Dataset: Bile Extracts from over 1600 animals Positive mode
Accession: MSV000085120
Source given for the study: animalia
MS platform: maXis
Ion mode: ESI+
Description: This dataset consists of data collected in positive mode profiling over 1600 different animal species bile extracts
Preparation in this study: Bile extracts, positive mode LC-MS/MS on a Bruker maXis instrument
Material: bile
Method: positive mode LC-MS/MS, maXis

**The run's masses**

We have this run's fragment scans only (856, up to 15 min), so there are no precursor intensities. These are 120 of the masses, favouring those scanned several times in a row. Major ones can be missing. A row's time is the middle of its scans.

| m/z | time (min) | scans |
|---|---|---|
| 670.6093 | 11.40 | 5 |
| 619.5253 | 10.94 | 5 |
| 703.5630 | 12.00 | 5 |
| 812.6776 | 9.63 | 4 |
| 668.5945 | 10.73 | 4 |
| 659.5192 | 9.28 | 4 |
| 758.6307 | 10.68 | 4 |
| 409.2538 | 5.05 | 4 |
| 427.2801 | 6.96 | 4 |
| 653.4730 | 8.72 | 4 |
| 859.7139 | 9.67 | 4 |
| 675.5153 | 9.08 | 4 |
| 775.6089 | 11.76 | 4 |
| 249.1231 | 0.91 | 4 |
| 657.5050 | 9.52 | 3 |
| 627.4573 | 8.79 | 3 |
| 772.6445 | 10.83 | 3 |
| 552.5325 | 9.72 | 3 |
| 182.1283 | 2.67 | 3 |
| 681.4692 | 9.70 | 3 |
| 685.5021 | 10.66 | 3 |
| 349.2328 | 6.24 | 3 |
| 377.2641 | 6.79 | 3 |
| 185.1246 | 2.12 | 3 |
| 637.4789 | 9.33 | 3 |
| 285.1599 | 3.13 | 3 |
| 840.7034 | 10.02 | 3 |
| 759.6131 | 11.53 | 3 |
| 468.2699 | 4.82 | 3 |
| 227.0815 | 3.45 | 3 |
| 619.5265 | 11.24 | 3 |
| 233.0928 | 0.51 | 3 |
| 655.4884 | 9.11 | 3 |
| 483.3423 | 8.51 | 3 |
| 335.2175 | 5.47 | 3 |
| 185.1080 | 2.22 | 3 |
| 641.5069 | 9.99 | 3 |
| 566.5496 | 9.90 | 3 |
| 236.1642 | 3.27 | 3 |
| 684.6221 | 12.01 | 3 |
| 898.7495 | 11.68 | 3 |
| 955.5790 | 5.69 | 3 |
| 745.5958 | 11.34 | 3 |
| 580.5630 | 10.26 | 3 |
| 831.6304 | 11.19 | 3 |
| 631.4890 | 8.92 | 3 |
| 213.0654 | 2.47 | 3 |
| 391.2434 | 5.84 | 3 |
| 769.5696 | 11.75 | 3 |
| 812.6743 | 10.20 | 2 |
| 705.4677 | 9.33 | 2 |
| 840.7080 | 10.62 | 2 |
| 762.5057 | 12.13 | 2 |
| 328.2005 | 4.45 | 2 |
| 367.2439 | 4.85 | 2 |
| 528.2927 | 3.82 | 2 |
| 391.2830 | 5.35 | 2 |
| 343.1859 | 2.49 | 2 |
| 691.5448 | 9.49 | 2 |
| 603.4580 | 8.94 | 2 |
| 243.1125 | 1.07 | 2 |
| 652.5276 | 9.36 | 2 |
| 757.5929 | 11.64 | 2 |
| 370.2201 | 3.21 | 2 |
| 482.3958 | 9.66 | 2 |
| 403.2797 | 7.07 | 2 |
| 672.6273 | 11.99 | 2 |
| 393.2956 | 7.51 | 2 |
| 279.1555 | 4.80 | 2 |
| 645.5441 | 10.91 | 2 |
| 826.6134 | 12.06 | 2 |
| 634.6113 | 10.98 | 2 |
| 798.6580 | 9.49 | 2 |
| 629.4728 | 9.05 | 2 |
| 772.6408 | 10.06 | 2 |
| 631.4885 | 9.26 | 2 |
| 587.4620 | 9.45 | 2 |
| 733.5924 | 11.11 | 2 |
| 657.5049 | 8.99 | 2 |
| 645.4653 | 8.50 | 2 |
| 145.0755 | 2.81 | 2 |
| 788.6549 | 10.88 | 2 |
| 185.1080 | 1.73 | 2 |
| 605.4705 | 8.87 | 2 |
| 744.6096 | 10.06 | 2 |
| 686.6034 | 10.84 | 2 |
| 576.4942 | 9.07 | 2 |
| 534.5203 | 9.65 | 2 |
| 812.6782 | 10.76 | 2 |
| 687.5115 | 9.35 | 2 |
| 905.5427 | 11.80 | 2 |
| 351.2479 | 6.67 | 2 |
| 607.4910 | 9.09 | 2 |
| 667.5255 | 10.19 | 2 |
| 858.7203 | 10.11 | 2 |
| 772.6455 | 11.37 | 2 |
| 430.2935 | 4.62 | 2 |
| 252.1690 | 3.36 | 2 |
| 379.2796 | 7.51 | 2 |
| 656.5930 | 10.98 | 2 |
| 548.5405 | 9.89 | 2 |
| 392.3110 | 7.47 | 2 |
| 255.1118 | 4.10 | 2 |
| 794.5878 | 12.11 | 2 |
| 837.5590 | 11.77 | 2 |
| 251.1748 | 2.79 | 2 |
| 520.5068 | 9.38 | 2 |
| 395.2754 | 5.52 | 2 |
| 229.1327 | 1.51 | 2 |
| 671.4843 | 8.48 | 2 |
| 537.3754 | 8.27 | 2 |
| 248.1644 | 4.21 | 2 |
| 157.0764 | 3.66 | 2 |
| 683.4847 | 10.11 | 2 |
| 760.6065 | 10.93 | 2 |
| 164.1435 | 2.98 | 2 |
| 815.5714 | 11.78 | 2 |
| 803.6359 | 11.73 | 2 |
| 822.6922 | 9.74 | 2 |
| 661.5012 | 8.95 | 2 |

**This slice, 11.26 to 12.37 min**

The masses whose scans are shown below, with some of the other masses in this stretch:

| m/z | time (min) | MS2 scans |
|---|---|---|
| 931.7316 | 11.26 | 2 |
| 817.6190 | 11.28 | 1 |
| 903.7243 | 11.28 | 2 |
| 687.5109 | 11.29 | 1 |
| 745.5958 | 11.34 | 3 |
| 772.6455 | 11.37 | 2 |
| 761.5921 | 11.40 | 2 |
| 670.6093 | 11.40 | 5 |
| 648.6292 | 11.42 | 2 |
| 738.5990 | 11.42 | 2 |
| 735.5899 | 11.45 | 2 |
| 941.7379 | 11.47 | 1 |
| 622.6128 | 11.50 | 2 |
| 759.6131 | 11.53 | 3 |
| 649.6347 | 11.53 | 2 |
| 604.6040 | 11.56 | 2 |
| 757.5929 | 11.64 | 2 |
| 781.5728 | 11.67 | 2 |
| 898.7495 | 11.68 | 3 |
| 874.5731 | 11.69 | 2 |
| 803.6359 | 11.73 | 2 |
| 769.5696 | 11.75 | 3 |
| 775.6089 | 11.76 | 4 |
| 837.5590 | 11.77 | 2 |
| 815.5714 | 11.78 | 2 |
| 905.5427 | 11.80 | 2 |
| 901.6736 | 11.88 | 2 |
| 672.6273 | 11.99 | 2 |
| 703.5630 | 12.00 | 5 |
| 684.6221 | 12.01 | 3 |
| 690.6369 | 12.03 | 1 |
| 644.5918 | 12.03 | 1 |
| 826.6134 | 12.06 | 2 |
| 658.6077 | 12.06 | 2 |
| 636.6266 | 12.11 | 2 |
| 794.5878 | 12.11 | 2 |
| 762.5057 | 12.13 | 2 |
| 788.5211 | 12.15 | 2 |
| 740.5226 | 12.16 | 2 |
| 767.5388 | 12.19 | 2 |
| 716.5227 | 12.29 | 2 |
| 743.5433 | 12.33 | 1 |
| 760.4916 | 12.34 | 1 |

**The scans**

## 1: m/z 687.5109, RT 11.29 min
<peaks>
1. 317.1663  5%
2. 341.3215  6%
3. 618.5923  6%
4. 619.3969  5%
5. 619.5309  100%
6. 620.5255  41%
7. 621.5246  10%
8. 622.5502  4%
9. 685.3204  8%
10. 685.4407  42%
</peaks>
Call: Likely inorganic or metal-containing ion. Confidence 0.80.

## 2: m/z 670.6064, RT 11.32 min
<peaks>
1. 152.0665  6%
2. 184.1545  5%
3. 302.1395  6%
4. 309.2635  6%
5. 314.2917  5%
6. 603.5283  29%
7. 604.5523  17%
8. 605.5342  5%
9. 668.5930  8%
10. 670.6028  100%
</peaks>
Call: Candidate ion formulas, none certain: C39H80N3O5+, score 0.12. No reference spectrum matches.

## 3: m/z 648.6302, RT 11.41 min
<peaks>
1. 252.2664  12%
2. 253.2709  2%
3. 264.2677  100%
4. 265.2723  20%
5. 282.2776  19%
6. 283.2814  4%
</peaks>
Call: ceramide; Cer 18:1;O2/24:1; C42H81NO3; [M+H]+.
Assigned peaks: 252.2664 = C17H34N+; 264.2677 = C18H34N+; 282.2776 = C18H36NO+

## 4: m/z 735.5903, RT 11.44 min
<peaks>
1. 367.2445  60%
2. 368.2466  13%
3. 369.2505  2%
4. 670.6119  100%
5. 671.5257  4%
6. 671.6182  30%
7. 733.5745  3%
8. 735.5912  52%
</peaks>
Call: Ion formula probably C46H80NaO5+. This scan alone may not settle the call. Some main peaks are unassigned, so the spectrum may be mixed.

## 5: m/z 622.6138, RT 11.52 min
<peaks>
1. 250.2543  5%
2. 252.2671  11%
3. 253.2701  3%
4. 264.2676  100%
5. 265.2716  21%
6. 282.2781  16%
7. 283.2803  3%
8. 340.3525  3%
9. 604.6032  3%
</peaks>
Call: Cer 18:1;O2/22:0, C40H79NO3, [M+H]+; ceramide by its class-specific fragments.
Assigned peaks: 250.2543 = C17H32N+; 252.2671 = C17H34N+; 264.2676 = C18H34N+; 282.2781 = C18H36NO+

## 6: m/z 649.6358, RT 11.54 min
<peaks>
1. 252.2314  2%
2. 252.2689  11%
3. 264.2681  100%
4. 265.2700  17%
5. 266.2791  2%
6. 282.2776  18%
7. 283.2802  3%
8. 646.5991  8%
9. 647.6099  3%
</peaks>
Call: Tentatively the lipid Cer 42:2;O2 (C42H81NO3, [M+H]+). The selected precursor is its M+1 isotope peak. Confidence 0.66.

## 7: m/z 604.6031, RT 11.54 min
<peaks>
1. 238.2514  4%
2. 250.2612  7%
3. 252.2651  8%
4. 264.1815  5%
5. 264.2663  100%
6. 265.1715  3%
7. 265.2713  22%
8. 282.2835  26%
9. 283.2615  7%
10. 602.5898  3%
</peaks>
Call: Appears at about the same time as scan 5, and together they fit one molecule, C40H79NO3, as [M+H]+ there and [M+H-H2O]+ here. Lipid: Cer 18:1;O2/22:0 (C40H79NO3, [M+H-H2O]+).
Assigned peaks: 252.2651 = C17H34N+; 264.2663 = C18H34N+; 283.2615 = C18H35O2+

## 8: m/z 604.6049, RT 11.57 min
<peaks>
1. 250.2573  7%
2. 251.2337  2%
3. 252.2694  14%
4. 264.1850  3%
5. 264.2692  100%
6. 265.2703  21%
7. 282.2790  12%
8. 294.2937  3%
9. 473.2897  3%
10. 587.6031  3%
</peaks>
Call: Appears at about the same time as scan 5, and the two masses fit one molecule, C40H79NO3, as [M+H]+ there and [M+H-H2O]+ here. Level 3: Cer 18:1;O2/22:0 | C40H79NO3 | [M+H-H2O]+.
Assigned peaks: 252.2694 = C17H34N+; 264.2692 = C18H34N+; 282.2790 = C18H36NO+

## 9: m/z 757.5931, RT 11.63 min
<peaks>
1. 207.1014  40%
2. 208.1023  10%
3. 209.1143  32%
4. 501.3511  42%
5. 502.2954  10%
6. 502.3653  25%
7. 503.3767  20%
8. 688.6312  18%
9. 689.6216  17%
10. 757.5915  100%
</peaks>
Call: No formula scored well. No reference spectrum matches.

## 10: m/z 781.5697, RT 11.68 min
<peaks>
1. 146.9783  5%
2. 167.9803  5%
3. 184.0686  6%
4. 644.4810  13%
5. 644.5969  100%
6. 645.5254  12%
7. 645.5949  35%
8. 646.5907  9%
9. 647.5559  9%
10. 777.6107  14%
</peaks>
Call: Tentatively the lipid PS 34:0 (C40H78NO10P, [M+NH4]+). Confidence 0.56.
Assigned peaks: 647.5559 = C36H75N2O7+ (C4H7O3P lost)

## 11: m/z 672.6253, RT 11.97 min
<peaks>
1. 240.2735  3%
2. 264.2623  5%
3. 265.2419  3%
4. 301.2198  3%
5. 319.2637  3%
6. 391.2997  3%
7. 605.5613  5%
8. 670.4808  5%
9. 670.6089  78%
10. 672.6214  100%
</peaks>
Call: Ion formula probably C42H83NNaO3+. This ion alone may not settle the call.

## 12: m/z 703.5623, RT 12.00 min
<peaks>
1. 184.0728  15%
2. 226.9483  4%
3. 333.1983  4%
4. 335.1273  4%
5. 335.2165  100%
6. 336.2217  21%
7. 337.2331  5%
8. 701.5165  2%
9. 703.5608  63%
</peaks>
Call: Tentatively the lipid CE 18:2;O2 (C45H76O4, [M+Na]+). Confidence 0.55.
Assigned peaks: 335.2165 = C18H32NaO4+; 703.5608 = precursor

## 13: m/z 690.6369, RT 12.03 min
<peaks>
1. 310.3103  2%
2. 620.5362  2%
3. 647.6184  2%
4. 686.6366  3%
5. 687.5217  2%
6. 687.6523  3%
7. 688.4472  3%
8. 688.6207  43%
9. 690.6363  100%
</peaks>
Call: Candidate ion formulas, none certain: C44H84NO4+, score 0.14. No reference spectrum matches.

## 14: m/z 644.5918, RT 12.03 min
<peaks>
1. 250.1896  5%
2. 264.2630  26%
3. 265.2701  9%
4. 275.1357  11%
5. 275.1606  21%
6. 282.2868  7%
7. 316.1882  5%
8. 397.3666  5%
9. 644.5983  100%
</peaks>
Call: Tentatively the lipid Cer 40:1;O2 (C40H79NO3, [M+Na]+). This ion alone may not settle the call. Confidence 0.56.
Assigned peaks: 264.2630 = C16H35NNa+; 397.3666 = C25H49O3+; 644.5983 = precursor

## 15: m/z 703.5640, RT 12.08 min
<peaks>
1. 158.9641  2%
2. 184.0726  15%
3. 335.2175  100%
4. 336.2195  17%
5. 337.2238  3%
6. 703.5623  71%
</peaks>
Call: Tentatively the lipid CE 18:2;O2 (C45H76O4, [M+Na]+). Confidence 0.56.

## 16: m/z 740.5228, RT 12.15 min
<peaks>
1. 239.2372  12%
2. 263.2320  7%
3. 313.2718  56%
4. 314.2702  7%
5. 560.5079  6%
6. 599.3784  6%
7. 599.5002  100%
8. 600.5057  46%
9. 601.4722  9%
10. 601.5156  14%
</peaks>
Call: Fragments are those of a phosphatidylethanolamine. Mass fits PE 36:4, C41H74NO8P, as [M+H]+.
Assigned peaks: 239.2372 = C16H31O+; 313.2718 = C19H37O3+; 314.2702 = C18H36NO3+; 599.5002 = C39H67O4+ (C2H8NO4P lost)

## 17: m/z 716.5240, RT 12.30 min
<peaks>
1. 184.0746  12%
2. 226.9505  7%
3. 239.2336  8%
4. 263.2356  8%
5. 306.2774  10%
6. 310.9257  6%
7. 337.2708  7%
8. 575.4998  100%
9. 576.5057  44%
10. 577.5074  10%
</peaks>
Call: Ion formula C39H75NO8P+; adduct and structure open. Confidence 1.00. Likely class: Glycerophospholipids.
Assigned peaks: 239.2336 = C16H31O+; 263.2356 = C18H31O+; 306.2774 = C20H36NO+; 337.2708 = C21H37O3+; 575.4998 = C37H67O4+ (C2H8NO4P lost)

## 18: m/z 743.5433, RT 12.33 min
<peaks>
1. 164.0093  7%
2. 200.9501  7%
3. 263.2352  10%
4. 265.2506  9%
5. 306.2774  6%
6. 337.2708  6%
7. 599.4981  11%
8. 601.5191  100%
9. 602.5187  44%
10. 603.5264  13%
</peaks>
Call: Ion formula probably C41H77NO8P+. The selected precursor is its M+1 isotope peak. Confidence 0.80.

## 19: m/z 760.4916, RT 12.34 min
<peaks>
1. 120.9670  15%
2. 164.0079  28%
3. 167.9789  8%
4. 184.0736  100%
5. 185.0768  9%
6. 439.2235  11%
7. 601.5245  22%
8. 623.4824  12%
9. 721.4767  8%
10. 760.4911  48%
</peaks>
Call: Ion formula probably C43H71NO8P+. Confidence 0.58.
Assigned peaks: 120.9670 = C2H2O4P+; 439.2235 = C23H36O6P+; 601.5245 = C39H69O4+ (C4H2NO4P lost); 721.4767 = C41H70O8P+ (C2HN lost); 760.4911 = precursor

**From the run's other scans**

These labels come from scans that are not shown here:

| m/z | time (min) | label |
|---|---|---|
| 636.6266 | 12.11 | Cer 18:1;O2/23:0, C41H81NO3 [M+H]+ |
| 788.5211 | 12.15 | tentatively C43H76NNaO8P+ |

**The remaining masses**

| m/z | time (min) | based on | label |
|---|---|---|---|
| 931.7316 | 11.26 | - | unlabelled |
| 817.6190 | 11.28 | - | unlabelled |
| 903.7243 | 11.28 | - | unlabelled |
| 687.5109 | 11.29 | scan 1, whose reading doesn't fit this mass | unlabelled |
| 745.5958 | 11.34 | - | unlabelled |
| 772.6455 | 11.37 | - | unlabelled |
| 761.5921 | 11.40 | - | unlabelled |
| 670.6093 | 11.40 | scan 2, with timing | probably [M+Na]+ of the molecule that gives 648.6292 (Cer 18:1;O2/24:1) |
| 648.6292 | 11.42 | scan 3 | Cer 18:1;O2/24:1, C42H81NO3 [M+H]+ |
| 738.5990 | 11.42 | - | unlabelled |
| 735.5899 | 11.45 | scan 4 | tentatively C46H80NaO5+ (the spectrum may be mixed) |
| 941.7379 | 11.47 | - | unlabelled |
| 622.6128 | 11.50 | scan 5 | Cer 18:1;O2/22:0, C40H79NO3 [M+H]+ |
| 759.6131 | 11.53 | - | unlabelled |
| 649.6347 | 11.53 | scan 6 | perhaps an isotope peak of C42H82NO3+ |
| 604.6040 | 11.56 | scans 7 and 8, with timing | probably [M+H-H2O]+ of the molecule that gives 622.6128 (Cer 18:1;O2/22:0) |
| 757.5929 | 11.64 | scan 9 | unlabelled |
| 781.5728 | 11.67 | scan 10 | tentatively PS 34:0, C40H78NO10P [M+NH4]+ |
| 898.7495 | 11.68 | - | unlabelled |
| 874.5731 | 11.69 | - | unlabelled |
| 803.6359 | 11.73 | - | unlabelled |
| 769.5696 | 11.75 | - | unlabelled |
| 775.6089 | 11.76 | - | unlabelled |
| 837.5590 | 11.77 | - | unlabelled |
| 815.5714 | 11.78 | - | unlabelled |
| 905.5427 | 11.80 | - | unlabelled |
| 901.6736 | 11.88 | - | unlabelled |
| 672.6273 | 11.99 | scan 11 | tentatively C42H83NNaO3+ |
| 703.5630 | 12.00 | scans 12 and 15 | tentatively CE 18:2;O2, C45H76O4 [M+Na]+ |
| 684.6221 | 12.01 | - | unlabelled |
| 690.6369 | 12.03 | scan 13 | unlabelled |
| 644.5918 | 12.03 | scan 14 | tentatively Cer 40:1;O2, C40H79NO3 [M+Na]+ |
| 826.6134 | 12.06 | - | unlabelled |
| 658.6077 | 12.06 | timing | probably [M+Na]+ of the molecule that gives 636.6266 (Cer 18:1;O2/23:0) |
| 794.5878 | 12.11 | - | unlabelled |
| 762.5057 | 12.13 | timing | probably [M+Na]+ of the molecule that gives 740.5226 (PE 36:4) |
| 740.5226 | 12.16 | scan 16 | PE 36:4, C41H74NO8P [M+H]+ |
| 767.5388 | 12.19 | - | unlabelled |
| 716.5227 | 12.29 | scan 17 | C39H75NO8P+ |
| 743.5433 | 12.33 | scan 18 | perhaps an isotope peak of C41H77NO8P+ |
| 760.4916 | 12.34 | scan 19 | tentatively C43H71NO8P+ |

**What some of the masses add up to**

- At 11.42 min, 2 masses probably come from one molecule, Cer 18:1;O2/24:1 (C42H81NO3): 648.6292 [M+H]+ and 670.6093 [M+Na]+.
- At 11.50 min, 2 masses probably come from one molecule, Cer 18:1;O2/22:0 (C40H79NO3): 622.6128 [M+H]+ and 604.6040 [M+H-H2O]+.
- At 12.11 min, 2 masses probably come from one molecule, Cer 18:1;O2/23:0 (C41H81NO3): 636.6266 [M+H]+ and 658.6077 [M+Na]+.
- At 12.16 min, 2 masses probably come from one molecule, PE 36:4 (C41H74NO8P): 740.5226 [M+H]+ and 762.5057 [M+Na]+.